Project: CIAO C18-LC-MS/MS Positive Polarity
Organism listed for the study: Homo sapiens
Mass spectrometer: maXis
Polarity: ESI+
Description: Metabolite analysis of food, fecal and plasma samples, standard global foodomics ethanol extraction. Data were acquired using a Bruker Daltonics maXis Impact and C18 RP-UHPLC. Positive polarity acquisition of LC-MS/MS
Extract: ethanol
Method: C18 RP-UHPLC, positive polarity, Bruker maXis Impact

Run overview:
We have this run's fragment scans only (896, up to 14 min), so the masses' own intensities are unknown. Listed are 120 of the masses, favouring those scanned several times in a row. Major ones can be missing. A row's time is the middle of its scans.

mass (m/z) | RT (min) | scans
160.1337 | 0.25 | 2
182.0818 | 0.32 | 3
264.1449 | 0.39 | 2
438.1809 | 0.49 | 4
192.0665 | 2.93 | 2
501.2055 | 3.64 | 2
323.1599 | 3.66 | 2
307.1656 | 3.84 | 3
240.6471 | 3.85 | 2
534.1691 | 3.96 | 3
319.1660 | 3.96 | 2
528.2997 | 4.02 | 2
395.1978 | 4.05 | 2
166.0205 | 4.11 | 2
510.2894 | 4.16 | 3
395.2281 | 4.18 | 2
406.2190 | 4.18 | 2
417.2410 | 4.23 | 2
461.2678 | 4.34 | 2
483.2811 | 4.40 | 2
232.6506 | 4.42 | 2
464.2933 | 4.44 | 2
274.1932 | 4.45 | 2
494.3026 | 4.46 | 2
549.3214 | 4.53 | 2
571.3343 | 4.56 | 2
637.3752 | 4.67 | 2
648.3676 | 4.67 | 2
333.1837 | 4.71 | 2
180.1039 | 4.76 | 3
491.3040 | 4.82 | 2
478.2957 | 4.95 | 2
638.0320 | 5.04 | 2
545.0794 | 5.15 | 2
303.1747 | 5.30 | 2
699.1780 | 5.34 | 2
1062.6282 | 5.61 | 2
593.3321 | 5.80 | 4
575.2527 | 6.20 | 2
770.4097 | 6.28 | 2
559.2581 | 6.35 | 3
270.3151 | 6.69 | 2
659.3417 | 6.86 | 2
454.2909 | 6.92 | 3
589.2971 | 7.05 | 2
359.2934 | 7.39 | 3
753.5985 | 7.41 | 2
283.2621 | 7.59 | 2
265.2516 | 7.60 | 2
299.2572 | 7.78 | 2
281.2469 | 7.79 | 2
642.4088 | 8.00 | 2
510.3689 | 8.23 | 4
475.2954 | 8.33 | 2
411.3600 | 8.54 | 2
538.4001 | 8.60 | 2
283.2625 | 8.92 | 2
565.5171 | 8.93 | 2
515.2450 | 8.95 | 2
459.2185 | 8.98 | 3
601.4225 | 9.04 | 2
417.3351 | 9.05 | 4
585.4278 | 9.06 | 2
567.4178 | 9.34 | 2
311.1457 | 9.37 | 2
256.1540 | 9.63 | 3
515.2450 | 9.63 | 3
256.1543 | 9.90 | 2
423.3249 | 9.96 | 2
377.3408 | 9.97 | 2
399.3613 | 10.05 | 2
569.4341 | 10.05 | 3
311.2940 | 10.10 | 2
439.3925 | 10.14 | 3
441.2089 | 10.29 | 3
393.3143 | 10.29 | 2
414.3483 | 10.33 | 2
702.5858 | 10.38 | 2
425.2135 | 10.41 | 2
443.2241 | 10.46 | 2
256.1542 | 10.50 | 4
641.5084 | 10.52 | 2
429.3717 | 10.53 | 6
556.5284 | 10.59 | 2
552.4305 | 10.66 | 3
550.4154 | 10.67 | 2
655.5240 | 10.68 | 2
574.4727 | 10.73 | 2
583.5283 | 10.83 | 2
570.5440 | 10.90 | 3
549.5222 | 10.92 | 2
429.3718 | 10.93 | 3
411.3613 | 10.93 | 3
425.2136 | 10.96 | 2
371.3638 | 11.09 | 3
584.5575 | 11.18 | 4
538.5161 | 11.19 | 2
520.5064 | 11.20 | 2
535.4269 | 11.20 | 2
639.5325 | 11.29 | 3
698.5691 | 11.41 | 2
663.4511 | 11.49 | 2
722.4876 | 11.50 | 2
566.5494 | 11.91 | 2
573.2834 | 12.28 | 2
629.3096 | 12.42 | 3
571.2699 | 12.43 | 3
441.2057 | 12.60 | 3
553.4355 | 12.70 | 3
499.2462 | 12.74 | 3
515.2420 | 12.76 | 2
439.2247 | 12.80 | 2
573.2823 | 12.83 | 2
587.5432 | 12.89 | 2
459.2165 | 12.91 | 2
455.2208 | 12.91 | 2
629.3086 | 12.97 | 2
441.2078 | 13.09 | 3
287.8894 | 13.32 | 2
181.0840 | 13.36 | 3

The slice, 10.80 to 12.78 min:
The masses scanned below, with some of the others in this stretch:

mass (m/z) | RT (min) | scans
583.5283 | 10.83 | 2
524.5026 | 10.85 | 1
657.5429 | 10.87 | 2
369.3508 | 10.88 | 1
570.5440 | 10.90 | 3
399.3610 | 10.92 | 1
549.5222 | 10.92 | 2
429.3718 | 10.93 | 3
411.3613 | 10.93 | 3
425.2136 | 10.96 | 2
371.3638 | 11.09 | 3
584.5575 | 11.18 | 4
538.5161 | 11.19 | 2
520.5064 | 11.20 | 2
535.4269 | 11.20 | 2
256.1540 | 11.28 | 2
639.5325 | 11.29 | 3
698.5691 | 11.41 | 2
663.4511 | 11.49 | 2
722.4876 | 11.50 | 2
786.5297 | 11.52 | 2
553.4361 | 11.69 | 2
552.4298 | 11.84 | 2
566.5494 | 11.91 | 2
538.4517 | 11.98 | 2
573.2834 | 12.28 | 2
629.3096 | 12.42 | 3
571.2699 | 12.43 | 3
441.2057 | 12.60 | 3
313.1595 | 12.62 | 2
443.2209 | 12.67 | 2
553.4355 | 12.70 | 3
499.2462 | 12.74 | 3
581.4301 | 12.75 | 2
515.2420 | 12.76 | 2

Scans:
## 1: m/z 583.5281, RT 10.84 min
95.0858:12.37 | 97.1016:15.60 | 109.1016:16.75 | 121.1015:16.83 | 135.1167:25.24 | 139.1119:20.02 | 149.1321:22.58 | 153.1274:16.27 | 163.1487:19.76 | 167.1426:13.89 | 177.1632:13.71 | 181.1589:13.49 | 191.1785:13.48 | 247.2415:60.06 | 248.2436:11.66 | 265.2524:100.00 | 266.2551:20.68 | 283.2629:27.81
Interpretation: Ion C36H71O5+, likely [M+H]+ of C36H70O5; structure open.
Ranked candidates for C36H70O5 [M+H]+:
- 0.16 12-(12-hydroxyoctadecanoyloxy)octadecanoic acid, CCCCCCC(O)CCCCCCCCCCC(=O)OC(CCCCCC)CCCCCCCCCCC(=O)O
- 0.05 12-(7-hydroxyoctadecanoyloxy)octadecanoic acid, CCCCCCCCCCCC(O)CCCCCC(=O)OC(CCCCCC)CCCCCCCCCCC(=O)O
- 0.03 8-hydroxyoctadecanoyl 8-hydroxyoctadecanoate, CCCCCCCCCCC(O)CCCCCCC(=O)OC(=O)CCCCCCC(O)CCCCCCCCCC
- 0.76 something else

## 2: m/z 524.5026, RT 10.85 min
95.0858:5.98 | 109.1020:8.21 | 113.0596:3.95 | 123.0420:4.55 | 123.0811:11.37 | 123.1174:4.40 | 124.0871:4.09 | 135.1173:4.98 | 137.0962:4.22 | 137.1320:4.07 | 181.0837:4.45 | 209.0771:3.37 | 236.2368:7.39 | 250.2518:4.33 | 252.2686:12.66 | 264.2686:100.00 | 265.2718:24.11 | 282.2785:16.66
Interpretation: Level 3: Cer 18:1;O2/15:0 | C33H65NO3 | [M+H]+. Double-bond positions are not determined.

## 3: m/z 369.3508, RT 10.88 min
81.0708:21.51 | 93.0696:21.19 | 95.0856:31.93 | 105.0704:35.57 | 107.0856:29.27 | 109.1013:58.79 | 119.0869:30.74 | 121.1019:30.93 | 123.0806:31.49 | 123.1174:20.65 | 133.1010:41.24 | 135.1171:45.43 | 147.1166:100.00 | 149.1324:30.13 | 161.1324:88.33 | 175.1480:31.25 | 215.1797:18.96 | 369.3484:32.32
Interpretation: Composition C27H45+; not identified further. Class: Steroids and steroid derivatives. Possibly formed in the source.

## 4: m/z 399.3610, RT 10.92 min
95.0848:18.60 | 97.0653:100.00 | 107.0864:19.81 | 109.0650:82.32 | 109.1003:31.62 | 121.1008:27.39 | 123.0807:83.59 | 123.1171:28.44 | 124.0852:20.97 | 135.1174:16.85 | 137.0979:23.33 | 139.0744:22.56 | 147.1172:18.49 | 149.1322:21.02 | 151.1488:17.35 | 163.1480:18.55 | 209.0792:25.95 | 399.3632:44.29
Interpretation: Composition C28H47O+; not identified further.

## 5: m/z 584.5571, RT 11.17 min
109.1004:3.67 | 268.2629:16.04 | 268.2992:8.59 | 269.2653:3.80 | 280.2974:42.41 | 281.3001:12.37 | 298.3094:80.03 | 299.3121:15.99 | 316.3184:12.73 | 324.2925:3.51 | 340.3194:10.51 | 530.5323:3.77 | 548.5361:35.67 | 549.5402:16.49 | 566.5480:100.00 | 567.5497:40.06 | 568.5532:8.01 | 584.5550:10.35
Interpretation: Neutral losses: H2O to 566.5480, 2 H2O to 548.5361. A weak lead: Cer 36:0;O3, C36H73NO4, [M+H]+. This scan alone may not settle the call.

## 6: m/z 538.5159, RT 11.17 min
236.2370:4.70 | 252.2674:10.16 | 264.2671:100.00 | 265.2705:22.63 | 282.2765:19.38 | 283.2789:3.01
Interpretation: [M+H]+ of Cer 18:1;O2/16:0, C34H67NO3; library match, given at the level the spectrum supports. Double-bond positions are not determined. Class: ceramide.

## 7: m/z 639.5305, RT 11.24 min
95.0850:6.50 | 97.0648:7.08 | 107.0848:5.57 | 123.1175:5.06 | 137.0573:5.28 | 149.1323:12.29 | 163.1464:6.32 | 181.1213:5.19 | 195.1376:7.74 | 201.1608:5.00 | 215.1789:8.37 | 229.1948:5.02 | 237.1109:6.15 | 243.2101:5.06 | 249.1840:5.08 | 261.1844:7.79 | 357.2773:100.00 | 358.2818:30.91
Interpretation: Ion formula probably C42H71O4+. Class: Steroids and steroid derivatives.

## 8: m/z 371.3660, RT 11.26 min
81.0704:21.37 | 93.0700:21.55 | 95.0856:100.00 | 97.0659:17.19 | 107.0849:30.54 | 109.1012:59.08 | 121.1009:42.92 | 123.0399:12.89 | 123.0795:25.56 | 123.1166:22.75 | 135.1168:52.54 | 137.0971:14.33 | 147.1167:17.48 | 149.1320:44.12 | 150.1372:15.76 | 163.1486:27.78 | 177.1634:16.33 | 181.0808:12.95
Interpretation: Ion formula probably C27H47+.

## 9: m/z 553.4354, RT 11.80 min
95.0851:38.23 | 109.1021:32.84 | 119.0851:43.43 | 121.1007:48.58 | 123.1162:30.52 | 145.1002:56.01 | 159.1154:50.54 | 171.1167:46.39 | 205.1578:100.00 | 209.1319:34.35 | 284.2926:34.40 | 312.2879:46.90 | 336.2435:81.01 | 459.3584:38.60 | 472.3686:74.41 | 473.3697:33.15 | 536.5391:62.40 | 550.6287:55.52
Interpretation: Ion formula probably C40H57O+. This scan alone may not settle the call.
Ranked candidates for C40H56O [M+H]+:
- 0.11 beta-Cryptoxanthin, CC(C=CC=C(C)C=CC1=C(C)CCCC1(C)C)=CC=CC=C(C)C=CC=C(C)C=CC1=C(C)CC(O)CC1(C)C
- 0.05 Rubixanthin, CC(C)=CCCC(C)=CC=CC(C)=CC=CC(C)=CC=CC=C(C)C=CC=C(C)C=CC1=C(C)CC(O)CC1(C)C
- 0.84 something else

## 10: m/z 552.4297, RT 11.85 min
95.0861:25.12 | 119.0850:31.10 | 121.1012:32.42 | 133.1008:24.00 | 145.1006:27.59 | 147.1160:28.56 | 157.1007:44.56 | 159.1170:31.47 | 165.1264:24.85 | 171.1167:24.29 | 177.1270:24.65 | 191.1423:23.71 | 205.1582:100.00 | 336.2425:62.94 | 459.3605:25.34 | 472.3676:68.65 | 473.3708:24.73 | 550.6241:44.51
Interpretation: By mass alone: 159.1170 C12H15+, 157.1007 C12H13+, 147.1160 C11H15+, 121.1012 C9H13+, 119.0850 C9H11+.

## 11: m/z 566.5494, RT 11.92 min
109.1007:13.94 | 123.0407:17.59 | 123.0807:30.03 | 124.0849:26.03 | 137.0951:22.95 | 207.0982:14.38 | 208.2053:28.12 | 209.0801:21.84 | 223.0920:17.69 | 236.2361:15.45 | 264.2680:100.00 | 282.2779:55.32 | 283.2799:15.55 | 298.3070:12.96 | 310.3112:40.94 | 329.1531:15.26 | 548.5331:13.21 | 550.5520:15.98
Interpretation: [M+H]+ of Cer 18:1;O2/18:0, C36H71NO3 (rule-based lipid annotation). Double-bond positions are not determined.

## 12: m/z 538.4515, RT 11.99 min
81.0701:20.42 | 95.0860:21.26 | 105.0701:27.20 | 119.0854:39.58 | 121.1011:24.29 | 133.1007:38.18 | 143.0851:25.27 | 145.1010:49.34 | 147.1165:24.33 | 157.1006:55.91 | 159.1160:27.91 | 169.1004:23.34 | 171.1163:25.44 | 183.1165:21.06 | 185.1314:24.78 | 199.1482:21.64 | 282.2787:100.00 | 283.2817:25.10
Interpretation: By mass alone: 159.1160 C12H15+, 157.1006 C12H13+, 145.1010 C11H13+, 133.1007 C10H13+, 119.0854 C9H11+.

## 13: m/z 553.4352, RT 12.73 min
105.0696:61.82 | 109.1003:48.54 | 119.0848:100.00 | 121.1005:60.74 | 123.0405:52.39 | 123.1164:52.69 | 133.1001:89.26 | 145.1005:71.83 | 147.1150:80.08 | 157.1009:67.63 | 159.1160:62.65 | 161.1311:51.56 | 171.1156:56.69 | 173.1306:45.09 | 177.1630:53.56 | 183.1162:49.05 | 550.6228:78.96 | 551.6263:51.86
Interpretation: Ion C40H57O+, likely [M+H]+ of C40H56O; structure open.

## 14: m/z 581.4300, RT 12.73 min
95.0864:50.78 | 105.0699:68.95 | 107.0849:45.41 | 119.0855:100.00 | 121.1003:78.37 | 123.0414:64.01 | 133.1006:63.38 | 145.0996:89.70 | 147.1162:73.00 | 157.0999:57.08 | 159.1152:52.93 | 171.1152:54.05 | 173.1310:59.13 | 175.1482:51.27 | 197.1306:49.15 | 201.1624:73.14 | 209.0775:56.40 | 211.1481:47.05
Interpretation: By mass alone: 147.1162 C11H15+, 133.1006 C10H13+, 119.0855 C9H11+, 105.0699 C8H9+, 95.0864 C7H11+.

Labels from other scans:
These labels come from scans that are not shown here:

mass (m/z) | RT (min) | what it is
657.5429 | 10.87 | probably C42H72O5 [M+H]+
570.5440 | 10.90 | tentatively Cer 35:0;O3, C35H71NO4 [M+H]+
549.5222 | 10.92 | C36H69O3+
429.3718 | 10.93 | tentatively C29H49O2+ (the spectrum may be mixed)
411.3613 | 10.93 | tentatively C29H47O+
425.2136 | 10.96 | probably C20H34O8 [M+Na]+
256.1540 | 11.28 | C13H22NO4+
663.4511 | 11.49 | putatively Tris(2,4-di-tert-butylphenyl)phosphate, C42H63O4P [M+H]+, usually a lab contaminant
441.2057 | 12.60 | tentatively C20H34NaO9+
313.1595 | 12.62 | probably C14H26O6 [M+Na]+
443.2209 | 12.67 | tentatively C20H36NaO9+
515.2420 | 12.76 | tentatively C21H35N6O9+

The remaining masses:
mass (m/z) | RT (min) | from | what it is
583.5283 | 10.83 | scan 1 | probably C36H70O5 [M+H]+
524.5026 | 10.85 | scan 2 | Cer 18:1;O2/15:0, C33H65NO3 [M+H]+
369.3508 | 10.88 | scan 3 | C27H45+
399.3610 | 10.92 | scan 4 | C28H47O+
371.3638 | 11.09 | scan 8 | tentatively C27H47+
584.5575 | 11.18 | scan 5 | tentatively Cer 36:0;O3, C36H73NO4 [M+H]+
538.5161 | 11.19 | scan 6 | putatively Cer 18:1;O2/16:0, C34H67NO3 [M+H]+
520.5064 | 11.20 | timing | probably [M+H-H2O]+ of the molecule that gives 538.5161 (putatively Cer 18:1;O2/16:0)
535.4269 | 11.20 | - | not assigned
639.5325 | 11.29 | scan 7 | tentatively C42H71O4+
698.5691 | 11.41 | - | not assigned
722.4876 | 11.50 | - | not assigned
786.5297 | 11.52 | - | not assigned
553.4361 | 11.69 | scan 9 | tentatively C40H57O+
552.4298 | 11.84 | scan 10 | not assigned
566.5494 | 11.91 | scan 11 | Cer 18:1;O2/18:0, C36H71NO3 [M+H]+
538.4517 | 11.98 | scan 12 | not assigned
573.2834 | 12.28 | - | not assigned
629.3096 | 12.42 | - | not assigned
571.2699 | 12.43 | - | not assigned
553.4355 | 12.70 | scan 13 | probably C40H56O [M+H]+
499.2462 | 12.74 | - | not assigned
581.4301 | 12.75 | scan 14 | not assigned

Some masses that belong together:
- At 11.19 min, 2 masses probably come from one molecule, putatively Cer 18:1;O2/16:0 (C34H67NO3): 538.5161 [M+H]+ and 520.5064 [M+H-H2O]+.